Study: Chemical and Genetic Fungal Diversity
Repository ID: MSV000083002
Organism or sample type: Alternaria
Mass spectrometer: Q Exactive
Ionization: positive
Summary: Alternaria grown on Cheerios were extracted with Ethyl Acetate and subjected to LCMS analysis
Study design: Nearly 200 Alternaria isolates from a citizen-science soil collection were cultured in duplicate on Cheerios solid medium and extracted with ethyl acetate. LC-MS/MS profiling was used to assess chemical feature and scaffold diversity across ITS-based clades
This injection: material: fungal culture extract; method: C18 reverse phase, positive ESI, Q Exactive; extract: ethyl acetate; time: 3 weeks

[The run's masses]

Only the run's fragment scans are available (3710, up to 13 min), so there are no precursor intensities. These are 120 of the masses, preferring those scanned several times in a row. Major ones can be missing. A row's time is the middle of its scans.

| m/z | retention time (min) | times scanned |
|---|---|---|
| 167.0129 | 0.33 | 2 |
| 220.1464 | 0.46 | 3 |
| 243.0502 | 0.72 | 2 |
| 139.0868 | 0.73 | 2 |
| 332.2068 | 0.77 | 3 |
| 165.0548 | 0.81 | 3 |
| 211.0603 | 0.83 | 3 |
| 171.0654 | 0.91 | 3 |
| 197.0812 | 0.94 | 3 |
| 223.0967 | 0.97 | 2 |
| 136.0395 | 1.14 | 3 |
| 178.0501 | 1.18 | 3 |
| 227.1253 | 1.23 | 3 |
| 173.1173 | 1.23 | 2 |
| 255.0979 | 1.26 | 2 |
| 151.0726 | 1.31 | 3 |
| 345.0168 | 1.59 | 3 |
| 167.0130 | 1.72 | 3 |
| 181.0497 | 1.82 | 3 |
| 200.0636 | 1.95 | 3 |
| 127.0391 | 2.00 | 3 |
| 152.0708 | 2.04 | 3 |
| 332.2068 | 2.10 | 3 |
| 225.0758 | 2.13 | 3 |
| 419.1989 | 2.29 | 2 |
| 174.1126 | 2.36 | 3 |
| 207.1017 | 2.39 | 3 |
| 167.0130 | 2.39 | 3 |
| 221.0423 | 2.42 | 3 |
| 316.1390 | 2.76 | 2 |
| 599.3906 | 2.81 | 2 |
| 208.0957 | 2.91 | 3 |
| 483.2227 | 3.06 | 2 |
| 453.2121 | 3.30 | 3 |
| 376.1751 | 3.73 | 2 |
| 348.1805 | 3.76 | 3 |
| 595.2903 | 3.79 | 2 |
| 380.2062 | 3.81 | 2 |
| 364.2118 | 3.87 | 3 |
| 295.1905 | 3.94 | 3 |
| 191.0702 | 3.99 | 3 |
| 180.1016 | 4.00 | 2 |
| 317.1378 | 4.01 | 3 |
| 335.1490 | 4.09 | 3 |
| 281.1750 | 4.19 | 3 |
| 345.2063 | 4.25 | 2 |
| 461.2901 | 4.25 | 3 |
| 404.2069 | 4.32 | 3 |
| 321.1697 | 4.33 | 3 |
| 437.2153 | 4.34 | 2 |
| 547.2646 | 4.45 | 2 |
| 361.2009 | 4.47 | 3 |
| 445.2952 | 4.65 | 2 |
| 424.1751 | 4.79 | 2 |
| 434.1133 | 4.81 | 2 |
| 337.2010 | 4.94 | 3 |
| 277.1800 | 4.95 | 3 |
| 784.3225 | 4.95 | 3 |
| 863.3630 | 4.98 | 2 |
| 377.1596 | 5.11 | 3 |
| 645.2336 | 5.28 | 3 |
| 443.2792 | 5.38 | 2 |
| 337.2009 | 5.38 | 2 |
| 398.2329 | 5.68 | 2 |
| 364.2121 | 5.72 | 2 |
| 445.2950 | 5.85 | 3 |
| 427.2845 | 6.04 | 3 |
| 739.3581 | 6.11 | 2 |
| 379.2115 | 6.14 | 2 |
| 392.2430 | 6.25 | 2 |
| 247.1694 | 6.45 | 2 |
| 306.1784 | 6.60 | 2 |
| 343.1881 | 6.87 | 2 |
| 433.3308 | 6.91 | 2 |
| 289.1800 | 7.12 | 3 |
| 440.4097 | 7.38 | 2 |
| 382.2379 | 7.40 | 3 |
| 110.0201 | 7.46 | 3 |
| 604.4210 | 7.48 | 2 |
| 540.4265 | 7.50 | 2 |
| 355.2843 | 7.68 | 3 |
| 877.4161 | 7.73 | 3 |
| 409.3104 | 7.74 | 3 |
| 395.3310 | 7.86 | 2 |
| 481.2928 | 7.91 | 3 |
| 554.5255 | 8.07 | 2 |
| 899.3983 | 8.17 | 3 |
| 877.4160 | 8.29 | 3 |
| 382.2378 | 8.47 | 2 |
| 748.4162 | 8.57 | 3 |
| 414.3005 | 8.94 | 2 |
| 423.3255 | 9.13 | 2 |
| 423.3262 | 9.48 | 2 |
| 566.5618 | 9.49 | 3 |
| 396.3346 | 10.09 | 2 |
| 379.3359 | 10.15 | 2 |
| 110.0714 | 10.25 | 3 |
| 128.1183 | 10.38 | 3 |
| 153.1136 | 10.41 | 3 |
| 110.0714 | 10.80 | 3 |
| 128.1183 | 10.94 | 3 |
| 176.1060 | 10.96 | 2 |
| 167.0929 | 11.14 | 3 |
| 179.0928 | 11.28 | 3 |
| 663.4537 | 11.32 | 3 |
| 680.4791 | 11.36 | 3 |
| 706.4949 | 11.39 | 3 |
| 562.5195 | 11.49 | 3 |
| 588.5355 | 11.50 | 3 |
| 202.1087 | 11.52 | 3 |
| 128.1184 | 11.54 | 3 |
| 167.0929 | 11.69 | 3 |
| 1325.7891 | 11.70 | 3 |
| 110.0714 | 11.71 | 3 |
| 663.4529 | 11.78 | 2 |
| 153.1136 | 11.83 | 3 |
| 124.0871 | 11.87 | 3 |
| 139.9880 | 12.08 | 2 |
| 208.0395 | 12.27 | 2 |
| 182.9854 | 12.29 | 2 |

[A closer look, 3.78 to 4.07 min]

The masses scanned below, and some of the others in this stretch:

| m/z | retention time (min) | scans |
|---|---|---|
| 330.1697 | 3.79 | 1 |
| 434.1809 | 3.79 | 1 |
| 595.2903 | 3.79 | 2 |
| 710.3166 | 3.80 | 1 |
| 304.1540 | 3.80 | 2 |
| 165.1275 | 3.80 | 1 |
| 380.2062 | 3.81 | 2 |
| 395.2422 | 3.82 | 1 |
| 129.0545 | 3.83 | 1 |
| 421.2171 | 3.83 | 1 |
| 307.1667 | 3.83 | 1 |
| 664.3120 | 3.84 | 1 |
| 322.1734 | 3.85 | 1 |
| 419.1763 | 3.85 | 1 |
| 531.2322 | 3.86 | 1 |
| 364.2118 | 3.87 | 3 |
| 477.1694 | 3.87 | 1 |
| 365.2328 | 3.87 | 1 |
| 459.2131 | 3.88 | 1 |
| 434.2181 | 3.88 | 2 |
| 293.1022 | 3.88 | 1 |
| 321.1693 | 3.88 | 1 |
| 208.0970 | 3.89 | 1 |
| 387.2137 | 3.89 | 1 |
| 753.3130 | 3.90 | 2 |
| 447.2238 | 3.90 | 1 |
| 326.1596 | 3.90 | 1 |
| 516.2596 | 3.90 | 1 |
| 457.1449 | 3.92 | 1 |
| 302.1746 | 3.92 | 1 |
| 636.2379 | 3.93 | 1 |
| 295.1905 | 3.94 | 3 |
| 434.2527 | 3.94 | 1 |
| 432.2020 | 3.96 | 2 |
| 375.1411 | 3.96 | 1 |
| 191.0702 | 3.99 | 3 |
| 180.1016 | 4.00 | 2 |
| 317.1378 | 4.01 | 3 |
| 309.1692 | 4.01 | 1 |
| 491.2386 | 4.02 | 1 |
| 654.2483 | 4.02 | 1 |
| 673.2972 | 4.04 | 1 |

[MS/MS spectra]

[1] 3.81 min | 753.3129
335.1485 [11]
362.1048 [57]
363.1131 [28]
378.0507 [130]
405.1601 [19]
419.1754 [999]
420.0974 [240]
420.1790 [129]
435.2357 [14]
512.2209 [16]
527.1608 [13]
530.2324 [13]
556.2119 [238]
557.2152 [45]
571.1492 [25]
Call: Ranked ion formulas (unconfirmed): C41H45N4O10+, score 0.15.

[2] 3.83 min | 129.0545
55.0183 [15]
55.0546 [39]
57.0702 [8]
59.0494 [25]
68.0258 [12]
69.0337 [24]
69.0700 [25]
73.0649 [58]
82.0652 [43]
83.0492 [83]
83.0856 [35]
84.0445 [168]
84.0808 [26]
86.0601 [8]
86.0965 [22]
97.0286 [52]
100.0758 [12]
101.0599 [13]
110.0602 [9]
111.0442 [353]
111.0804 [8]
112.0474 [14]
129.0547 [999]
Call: Ion formula C6H9O3+; adduct and structure open. Estimated probability 1.00.
Peak formulas, by exact mass: 55.0183 C3H3O+ loss of C3H6O2; 55.0546 C4H7+ loss of C2H2O3; 59.0494 C3H7O+ loss of C3H2O2; 69.0337 C4H5O+ loss of C2H4O2; 73.0649 C4H9O+ loss of C2O2; 83.0492 C5H7O+ loss of CH2O2; 97.0286 C5H5O2+ loss of CH4O; 111.0442 C6H7O2+ loss of H2O; 129.0547 precursor

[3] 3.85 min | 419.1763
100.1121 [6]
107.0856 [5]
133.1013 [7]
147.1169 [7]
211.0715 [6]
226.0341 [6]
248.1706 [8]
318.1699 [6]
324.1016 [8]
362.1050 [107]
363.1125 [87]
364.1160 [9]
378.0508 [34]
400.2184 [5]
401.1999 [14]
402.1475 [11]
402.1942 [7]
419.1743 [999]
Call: Fragments with one fitting formula: 147.1169 C11H15+, 133.1013 C10H13+, 107.0856 C8H11+, 100.1121 C6H14N+.

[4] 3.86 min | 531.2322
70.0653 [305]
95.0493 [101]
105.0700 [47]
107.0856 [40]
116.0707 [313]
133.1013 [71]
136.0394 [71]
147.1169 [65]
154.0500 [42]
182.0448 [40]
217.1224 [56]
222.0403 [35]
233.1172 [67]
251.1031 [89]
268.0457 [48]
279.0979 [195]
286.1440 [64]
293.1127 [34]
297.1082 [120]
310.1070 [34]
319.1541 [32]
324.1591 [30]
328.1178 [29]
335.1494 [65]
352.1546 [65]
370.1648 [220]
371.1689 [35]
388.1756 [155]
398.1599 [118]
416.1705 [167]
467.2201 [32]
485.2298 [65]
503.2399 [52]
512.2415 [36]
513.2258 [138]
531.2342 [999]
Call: Ranked ion formulas (unconfirmed): C27H35N2O9+, score 0.15. Fragments with one fitting formula: 154.0500 C7H8NO3+, 147.1169 C11H15+, 133.1013 C10H13+, 116.0707 C5H10NO2+, 107.0856 C8H11+, 105.0700 C8H9+, 95.0493 C6H7O+, 70.0653 C4H8N+. Commonly read as 70.0653 (proline immonium), though other structures fit.

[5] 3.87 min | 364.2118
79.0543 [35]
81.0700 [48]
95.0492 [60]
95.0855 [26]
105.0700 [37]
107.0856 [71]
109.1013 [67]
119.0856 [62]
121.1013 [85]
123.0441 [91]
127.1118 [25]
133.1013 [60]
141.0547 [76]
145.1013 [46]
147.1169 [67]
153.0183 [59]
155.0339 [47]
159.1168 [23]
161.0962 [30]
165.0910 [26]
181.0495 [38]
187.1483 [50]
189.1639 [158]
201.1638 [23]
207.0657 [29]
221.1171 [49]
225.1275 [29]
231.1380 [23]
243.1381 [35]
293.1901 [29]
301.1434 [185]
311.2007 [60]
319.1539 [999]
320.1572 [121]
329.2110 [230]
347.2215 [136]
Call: Tentative composition C20H30NO5+. This scan alone may not settle the call. Estimated probability 0.83.
Peak formulas, by exact mass: 81.0700 C6H9+; 95.0492 C6H7O+; 107.0856 C8H11+; 109.1013 C8H13+; 119.0856 C9H11+; 121.1013 C9H13+; 123.0441 C7H7O2+; 133.1013 C10H13+; 141.0547 C7H9O3+; 145.1013 C11H13+; 147.1169 C11H15+; 153.0183 C7H5O4+; 155.0339 C7H7O4+; 187.1483 C14H19+; 189.1639 C14H21+; 221.1171 C13H17O3+; 301.1434 C18H21O4+; 319.1539 C18H23O5+ loss of C2H7N

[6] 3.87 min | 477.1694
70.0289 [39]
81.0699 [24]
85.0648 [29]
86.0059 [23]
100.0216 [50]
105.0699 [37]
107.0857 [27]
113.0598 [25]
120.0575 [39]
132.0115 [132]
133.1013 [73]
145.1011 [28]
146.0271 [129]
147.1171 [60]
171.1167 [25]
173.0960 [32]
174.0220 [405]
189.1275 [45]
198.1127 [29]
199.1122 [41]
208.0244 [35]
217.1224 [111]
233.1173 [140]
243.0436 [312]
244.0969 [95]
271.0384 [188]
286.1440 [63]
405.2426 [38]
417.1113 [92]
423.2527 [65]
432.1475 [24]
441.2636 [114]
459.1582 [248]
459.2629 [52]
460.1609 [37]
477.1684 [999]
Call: Ranked ion formulas (unconfirmed): C23H29N2O7S+, score 0.83. Top candidate: [M+H]+ of C23H28N2O7S. If C23H29N2O7S+: assigned ions: 459.1582 C23H27N2O6S+, 432.1475 C22H26NO6S+, 417.1113 C20H21N2O6S+, 286.1440 C17H20NO3+, 271.0384 C10H11N2O5S+, 244.0969 C14H14NO3+, 233.1173 C14H17O3+, 217.1224 C14H17O2+, 208.0244 C9H6NO5+, 199.1122 C14H15O+, 198.1127 C10H16NO3+, 189.1275 C13H17O+, 174.0220 C6H8NO3S+, 173.0960 C12H13O+, 171.1167 C13H15+, 147.1171 C11H15+, 146.0271 C5H8NO2S+, 145.1011 C11H13+, 133.1013 C10H13+, 132.0115 C4H6NO2S+, 113.0598 C6H9O2+, 107.0857 C8H11+, 105.0699 C8H9+, 100.0216 C4H6NS+, 86.0059 C3H4NS+, 85.0648 C5H9O+, 81.0699 C6H9+, 70.0289 C3H4NO+. Losses from the precursor: H2O to 459.1582.

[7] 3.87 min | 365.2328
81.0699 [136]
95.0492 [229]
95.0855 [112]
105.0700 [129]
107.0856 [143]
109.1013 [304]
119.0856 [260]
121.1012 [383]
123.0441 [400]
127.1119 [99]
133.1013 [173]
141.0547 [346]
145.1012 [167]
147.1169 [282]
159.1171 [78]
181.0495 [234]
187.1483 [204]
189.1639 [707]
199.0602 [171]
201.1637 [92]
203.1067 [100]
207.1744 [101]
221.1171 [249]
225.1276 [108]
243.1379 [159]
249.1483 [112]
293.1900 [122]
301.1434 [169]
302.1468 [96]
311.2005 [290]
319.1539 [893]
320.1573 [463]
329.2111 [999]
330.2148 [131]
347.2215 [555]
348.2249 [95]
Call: Likely formula C21H32O5 ([M+H]+, ion C21H33O5+). Estimated probability 0.92.
Peak formulas, by exact mass: 81.0699 C6H9+; 95.0492 C6H7O+; 95.0855 C7H11+; 105.0700 C8H9+; 107.0856 C8H11+; 109.1013 C8H13+; 119.0856 C9H11+; 121.1012 C9H13+; 123.0441 C7H7O2+; 127.1119 C8H15O+; 133.1013 C10H13+; 141.0547 C7H9O3+; 145.1012 C11H13+; 147.1169 C11H15+; 159.1171 C12H15+; 181.0495 C9H9O4+; 187.1483 C14H19+; 189.1639 C14H21+; 199.0602 C9H11O5+; 201.1637 C15H21+; 203.1067 C13H15O2+; 207.1744 C14H23O+; 221.1171 C13H17O3+; 249.1483 C15H21O3+; 293.1900 C21H25O+; 311.2005 C21H27O2+ loss of 3 H2O; 329.2111 C21H29O3+ loss of 2 H2O; 347.2215 C21H31O4+ loss of H2O

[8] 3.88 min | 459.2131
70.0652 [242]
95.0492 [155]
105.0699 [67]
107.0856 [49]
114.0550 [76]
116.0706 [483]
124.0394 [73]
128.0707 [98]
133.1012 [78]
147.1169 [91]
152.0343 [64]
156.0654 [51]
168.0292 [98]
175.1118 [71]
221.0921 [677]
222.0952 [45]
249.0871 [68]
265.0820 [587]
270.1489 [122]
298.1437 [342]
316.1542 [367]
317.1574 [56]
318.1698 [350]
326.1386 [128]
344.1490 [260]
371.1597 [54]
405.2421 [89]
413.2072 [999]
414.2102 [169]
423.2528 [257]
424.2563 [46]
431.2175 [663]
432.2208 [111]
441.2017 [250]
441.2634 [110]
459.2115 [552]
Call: Ion formula C24H31N2O7+; adduct and structure open. Estimated probability 0.95. Class: Carboxylic acids and derivatives.
Peak formulas, by exact mass: 70.0652 C4H8N+; 95.0492 C6H7O+; 105.0699 C8H9+; 107.0856 C8H11+; 114.0550 C5H8NO2+; 116.0706 C5H10NO2+; 124.0394 C6H6NO2+; 128.0707 C6H10NO2+; 133.1012 C10H13+; 147.1169 C11H15+; 152.0343 C7H6NO3+; 156.0654 C7H10NO3+; 168.0292 C7H6NO4+; 175.1118 C12H15O+; 221.0921 C11H13N2O3+; 249.0871 C12H13N2O4+; 265.0820 C12H13N2O5+; 270.1489 C17H20NO2+; 298.1437 C18H20NO3+; 316.1542 C18H22NO4+; 318.1698 C18H24NO4+; 326.1386 C19H20NO4+; 344.1490 C19H22NO5+; 371.1597 C20H23N2O5+ loss of C4H8O2; 413.2072 C23H29N2O5+ loss of CH2O2; 431.2175 C23H31N2O6+ loss of CO; 441.2017 C24H29N2O6+ loss of H2O; 459.2115 precursor

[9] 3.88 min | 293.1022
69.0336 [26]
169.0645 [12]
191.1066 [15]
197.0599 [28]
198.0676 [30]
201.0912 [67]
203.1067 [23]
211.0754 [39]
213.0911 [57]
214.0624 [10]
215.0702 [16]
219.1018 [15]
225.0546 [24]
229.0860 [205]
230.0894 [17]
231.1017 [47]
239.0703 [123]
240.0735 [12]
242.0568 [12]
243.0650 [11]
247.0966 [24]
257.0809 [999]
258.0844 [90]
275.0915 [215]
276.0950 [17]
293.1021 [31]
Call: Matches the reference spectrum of Altenuene. Formula C15H16O6, ion [M+H]+, structure C1C(O)C(O)C=C2c3cc(OC)cc(O)c3C(=O)OC12C. Compound class: Organoheterocyclic compounds > Benzopyrans.
Peak formulas, by exact mass: 169.0645 C12H9O+; 191.1066 C12H15O2+; 197.0599 C13H9O2+; 201.0912 C13H13O2+ loss of C2H4O4; 203.1067 C13H15O2+ loss of C2H2O4; 211.0754 C14H11O2+; 213.0911 C14H13O2+ loss of CH4O4; 215.0702 C13H11O3+ loss of C2H6O3; 219.1018 C13H15O3+ loss of C2H2O3; 225.0546 C14H9O3+; 229.0860 C14H13O3+ loss of CH2O2 + H2O; 231.1017 C14H15O3+ loss of CH2O3; 239.0703 C15H11O3+ loss of 3 H2O; 247.0966 C14H15O4+ loss of CH2O2; 257.0809 C15H13O4+ loss of 2 H2O; 275.0915 C15H15O5+ loss of H2O; 293.1021 precursor

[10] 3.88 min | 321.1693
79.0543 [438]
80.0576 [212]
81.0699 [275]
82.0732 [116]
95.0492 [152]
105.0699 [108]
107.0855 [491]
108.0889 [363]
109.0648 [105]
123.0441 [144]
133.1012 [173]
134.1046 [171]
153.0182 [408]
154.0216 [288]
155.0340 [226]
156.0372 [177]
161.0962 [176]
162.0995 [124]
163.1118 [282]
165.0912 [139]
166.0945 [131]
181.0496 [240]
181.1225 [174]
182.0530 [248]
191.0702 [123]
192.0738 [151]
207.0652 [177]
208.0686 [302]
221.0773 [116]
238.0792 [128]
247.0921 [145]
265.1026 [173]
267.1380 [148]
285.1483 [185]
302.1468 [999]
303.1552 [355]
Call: Tentative composition C18H25O5+.

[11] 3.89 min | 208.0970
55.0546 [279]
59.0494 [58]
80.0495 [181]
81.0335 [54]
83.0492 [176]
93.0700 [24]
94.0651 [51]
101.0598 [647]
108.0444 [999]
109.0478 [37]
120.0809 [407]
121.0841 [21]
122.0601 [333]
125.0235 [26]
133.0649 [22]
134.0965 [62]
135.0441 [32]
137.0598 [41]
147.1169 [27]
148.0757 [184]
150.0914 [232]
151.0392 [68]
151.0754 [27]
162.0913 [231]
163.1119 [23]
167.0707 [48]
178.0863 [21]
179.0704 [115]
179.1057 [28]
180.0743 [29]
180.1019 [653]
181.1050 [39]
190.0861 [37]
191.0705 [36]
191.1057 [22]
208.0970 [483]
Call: Ion formula C11H14NO3+; adduct and structure open. Estimated probability 0.99.
Peak formulas, by exact mass: 55.0546 C4H7+; 59.0494 C3H7O+; 80.0495 C5H6N+; 81.0335 C5H5O+; 83.0492 C5H7O+; 94.0651 C6H8N+; 101.0598 C5H9O2+; 108.0444 C6H6NO+; 120.0809 C8H10N+ loss of C3H4O3; 122.0601 C7H8NO+ loss of C4H6O2; 134.0965 C9H12N+ loss of C2H2O3; 137.0598 C8H9O2+ loss of C3H5NO; 148.0757 C9H10NO+ loss of C2H4O2; 150.0914 C9H12NO+ loss of C2H2O2; 151.0392 C8H7O3+ loss of C3H7N; 162.0913 C10H12NO+ loss of CH2O2; 167.0707 C9H11O3+ loss of C2H3N; 179.0704 C10H11O3+ loss of CH3N; 180.1019 C10H14NO2+ loss of CO; 208.0970 precursor
Possible structures (probability): 0.06 5-[2-formyl-5-(hydroxymethyl)pyrrol-1-yl]pentanoic acid, O=Cc1ccc(CO)n1CCCCC(=O)O as [M+H-H2O]+ (in silico); 0.06 CC(C)C1C(=O)OCc2ccc(C=O)n21 as [M+H]+; 0.03 CC(CC(=O)O)Cn1c(C=O)ccc1CO as [M+H-H2O]+ (in silico); 0.85 not listed

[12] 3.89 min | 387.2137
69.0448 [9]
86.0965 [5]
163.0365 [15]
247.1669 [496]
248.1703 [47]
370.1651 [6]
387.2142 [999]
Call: Elutes with scan 7, and together they fit one molecule, C21H32O5, as [M+H]+ there and [M+Na]+ here. The ion is then C21H32NaO5+.
Peak formulas, by exact mass: 247.1669 C14H24NaO2+; 387.2142 precursor
Possible structures for C21H32O5 [M+Na]+ (probability): 0.22 Talarolutin B, CC1CC(=O)C2=C(O1)OC1(C)CCC3C(C)(C)C(O)CC(O)C3(C)C1C2; 0.11 Tricycloalternarene 6a, CC(CCC(O)C(C)(C)O)C1=CCC2(C)OC3=C(CC12)C(=O)CCC3O; 0.11 Tricycloalternarene E, CC(CO)CCCC(C)C1=CCC2(C)OC3=C(CC12O)C(=O)C(O)CC3; 0.08 Tricycloalternarene 6b, CC(CCC(O)C(C)(C)O)C1=CCC2(C)OC3=C(CC12)C(=O)C(O)CC3; 0.48 not listed

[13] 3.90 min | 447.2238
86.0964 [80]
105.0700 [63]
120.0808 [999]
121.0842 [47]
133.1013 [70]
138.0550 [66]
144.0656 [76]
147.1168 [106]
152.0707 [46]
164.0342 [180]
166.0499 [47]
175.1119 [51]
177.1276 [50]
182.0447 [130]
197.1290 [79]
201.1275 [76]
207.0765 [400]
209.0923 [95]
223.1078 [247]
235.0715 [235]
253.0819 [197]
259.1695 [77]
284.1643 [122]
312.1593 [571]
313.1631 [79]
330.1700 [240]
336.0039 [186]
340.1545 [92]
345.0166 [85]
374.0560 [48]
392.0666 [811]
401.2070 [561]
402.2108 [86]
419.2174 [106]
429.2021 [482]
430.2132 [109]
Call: Tentative composition C22H31N4O6+. Estimated probability 0.61.
Peak formulas, by exact mass: 86.0964 C5H12N+; 105.0700 C8H9+; 120.0808 C8H10N+; 133.1013 C10H13+; 138.0550 C7H8NO2+; 144.0656 C6H10NO3+; 147.1168 C11H15+; 152.0707 C8H10NO2+; 164.0342 C8H6NO3+; 166.0499 C8H8NO3+; 175.1119 C12H15O+; 177.1276 C12H17O+; 182.0447 C8H8NO4+; 197.1290 C10H17N2O2+; 201.1275 C14H17O+; 207.0765 C10H11N2O3+; 209.0923 C10H13N2O3+; 223.1078 C11H15N2O3+; 235.0715 C11H11N2O4+; 253.0819 C11H13N2O5+; 259.1695 C17H23O2+; 284.1643 C18H22NO2+; 312.1593 C19H22NO3+; 330.1700 C19H24NO4+; 340.1545 C20H22NO4+

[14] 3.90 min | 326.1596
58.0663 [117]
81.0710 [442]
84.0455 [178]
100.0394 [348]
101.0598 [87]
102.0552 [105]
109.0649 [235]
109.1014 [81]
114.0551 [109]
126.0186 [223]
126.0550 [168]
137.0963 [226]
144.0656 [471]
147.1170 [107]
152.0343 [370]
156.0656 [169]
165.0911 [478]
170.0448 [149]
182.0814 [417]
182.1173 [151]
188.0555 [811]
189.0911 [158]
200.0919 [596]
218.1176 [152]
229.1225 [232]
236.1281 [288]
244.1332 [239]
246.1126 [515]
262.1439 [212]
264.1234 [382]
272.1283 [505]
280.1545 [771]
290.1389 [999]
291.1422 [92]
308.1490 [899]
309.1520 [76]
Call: Likely formula C16H23NO6 ([M+H]+, ion C16H24NO6+). Estimated probability 0.98.
Peak formulas, by exact mass: 100.0394 C4H6NO2+; 101.0598 C5H9O2+; 102.0552 C4H8NO2+; 109.0649 C7H9O+; 109.1014 C8H13+; 114.0551 C5H8NO2+; 126.0186 C5H4NO3+; 126.0550 C6H8NO2+; 137.0963 C9H13O+; 144.0656 C6H10NO3+; 147.1170 C11H15+; 152.0343 C7H6NO3+; 156.0656 C7H10NO3+; 165.0911 C10H13O2+; 170.0448 C7H8NO4+; 182.0814 C9H12NO3+; 182.1173 C10H16NO2+; 188.0555 C7H10NO5+; 189.0911 C12H13O2+; 200.0919 C9H14NO4+; 218.1176 C13H16NO2+; 229.1225 C15H17O2+; 236.1281 C13H18NO3+ loss of C3H6O3; 244.1332 C15H18NO2+; 246.1126 C14H16NO3+; 262.1439 C15H20NO3+ loss of CH2O2 + H2O; 264.1234 C14H18NO4+ loss of C2H6O2; 272.1283 C16H18NO3+ loss of 3 H2O; 280.1545 C15H22NO4+ loss of CH2O2; 290.1389 C16H20NO4+ loss of 2 H2O; 308.1490 C16H22NO5+ loss of H2O

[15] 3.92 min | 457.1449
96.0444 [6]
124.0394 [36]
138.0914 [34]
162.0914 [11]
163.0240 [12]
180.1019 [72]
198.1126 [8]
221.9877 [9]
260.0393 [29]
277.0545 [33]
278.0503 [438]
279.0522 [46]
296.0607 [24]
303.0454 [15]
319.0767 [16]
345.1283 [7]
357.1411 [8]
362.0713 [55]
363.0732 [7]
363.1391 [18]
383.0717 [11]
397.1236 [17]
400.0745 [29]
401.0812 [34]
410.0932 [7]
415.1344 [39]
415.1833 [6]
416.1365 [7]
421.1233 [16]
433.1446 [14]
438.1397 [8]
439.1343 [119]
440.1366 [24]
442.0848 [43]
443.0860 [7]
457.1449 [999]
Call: Losses from the precursor: H2O to 439.1343. Fragments with one fitting formula: 138.0914 C8H12NO+, 124.0394 C6H6NO2+.

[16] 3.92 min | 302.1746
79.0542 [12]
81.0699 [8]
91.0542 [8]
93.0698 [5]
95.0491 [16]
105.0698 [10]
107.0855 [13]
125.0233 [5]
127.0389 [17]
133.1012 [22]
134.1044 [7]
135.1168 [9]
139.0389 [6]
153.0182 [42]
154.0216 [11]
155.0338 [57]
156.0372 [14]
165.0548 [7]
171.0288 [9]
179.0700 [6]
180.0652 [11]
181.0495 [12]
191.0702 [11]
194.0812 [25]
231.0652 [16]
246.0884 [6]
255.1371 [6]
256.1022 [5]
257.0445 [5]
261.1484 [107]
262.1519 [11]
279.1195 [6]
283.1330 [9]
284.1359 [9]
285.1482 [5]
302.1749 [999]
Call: Fragments with one fitting formula: 139.0389 C7H7O3+, 135.1168 C10H15+, 133.1012 C10H13+, 127.0389 C6H7O3+, 107.0855 C8H11+, 105.0698 C8H9+, 95.0491 C6H7O+, 91.0542 C7H7+, 81.0699 C6H9+, 79.0542 C6H7+.

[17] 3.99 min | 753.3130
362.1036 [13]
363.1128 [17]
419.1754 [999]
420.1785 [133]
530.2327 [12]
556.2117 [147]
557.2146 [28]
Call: Ranked ion formulas (unconfirmed): C41H45N4O10+, score 0.16.

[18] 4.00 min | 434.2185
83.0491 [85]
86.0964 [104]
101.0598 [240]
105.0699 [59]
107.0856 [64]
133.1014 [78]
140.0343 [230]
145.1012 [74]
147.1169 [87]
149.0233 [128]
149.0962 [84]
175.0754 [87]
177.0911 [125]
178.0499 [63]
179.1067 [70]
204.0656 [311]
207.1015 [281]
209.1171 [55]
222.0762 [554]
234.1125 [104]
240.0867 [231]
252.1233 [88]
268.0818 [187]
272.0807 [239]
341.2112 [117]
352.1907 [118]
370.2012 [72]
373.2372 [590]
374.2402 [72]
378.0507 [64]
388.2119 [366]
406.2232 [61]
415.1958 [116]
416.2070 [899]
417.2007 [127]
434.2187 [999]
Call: Tentative composition C23H32NO7+. Estimated probability 0.56.
Peak formulas, by exact mass: 83.0491 C5H7O+; 86.0964 C5H12N+; 101.0598 C5H9O2+; 105.0699 C8H9+; 107.0856 C8H11+; 133.1014 C10H13+; 140.0343 C6H6NO3+; 145.1012 C11H13+; 147.1169 C11H15+; 149.0233 C8H5O3+; 149.0962 C10H13O+; 175.0754 C11H11O2+; 177.0911 C11H13O2+; 178.0499 C9H8NO3+; 179.1067 C11H15O2+; 204.0656 C11H10NO3+; 207.1015 C12H15O3+; 209.1171 C12H17O3+; 222.0762 C11H12NO4+; 234.1125 C13H16NO3+; 240.0867 C11H14NO5+; 252.1233 C13H18NO4+; 268.0818 C12H14NO6+; 341.2112 C22H29O3+ loss of CH3NO4; 352.1907 C22H26NO3+; 370.2012 C22H28NO4+ loss of CH2O2 + H2O; 388.2119 C22H30NO5+ loss of CH2O2; 406.2232 C22H32NO6+ loss of CO; 416.2070 C23H30NO6+ loss of H2O; 434.2187 precursor

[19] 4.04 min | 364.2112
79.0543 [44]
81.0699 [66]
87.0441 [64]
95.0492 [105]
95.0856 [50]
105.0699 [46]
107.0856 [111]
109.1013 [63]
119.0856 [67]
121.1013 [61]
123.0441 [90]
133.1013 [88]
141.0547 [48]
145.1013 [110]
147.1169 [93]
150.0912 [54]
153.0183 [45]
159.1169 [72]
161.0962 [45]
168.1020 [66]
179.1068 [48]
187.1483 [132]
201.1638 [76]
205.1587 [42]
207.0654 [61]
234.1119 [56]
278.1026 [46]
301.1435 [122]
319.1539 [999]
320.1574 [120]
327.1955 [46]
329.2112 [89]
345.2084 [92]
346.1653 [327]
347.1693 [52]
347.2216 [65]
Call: Losses from the precursor: C2H7N to 319.1539. Fragments with one fitting formula: 159.1169 C12H15+, 150.0912 C9H12NO+, 147.1169 C11H15+, 145.1013 C11H13+, 133.1013 C10H13+, 123.0441 C7H7O2+, 121.1013 C9H13+, 119.0856 C9H11+, 109.1013 C8H13+, 107.0856 C8H11+, 95.0856 C7H11+, 95.0492 C6H7O+, 87.0441 C4H7O2+, 81.0699 C6H9+.

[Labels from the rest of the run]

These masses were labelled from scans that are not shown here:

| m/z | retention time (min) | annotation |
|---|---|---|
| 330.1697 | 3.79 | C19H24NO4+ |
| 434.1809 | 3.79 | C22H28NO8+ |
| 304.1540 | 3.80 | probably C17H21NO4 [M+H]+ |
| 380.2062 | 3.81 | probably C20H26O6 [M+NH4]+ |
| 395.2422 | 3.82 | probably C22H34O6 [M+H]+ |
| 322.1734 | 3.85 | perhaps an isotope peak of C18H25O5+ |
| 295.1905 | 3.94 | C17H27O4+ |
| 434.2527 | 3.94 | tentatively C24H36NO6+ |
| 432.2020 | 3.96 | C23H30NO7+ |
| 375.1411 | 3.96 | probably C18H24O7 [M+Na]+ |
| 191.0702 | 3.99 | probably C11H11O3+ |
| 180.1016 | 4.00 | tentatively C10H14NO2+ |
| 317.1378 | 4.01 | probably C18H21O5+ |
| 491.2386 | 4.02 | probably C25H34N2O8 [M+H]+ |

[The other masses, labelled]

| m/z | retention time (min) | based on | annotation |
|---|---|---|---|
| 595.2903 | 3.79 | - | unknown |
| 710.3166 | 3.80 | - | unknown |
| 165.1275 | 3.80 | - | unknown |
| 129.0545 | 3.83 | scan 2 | C6H9O3+ |
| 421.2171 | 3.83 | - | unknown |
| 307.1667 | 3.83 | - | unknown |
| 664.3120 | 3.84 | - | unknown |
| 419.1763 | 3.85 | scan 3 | unknown |
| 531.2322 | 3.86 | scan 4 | unknown |
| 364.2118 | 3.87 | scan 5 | tentatively C20H30NO5+ |
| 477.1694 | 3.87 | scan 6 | unknown |
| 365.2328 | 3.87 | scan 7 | probably C21H32O5 [M+H]+ |
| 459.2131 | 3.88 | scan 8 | C24H31N2O7+ |
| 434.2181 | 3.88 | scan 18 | tentatively C23H32NO7+ |
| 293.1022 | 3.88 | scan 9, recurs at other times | putatively Altenuene, C15H16O6 [M+H]+ (perhaps background, or a peak's tail) |
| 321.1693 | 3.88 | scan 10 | tentatively C18H25O5+ |
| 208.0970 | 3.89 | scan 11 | C11H14NO3+ |
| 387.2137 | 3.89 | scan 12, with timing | probably [M+Na]+ of the molecule that gives 365.2328 (C21H32O5) |
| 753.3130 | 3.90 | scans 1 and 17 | unknown |
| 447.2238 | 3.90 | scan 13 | tentatively C22H31N4O6+ |
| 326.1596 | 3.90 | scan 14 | probably C16H23NO6 [M+H]+ |
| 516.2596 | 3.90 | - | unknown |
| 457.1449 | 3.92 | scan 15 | unknown |
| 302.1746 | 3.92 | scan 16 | unknown |
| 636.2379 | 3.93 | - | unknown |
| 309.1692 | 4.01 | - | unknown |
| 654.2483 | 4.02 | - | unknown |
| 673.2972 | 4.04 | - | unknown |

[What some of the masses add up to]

- At 3.87 min, 2 masses probably come from one molecule, C21H32O5: 365.2328 [M+H]+ and 387.2137 [M+Na]+.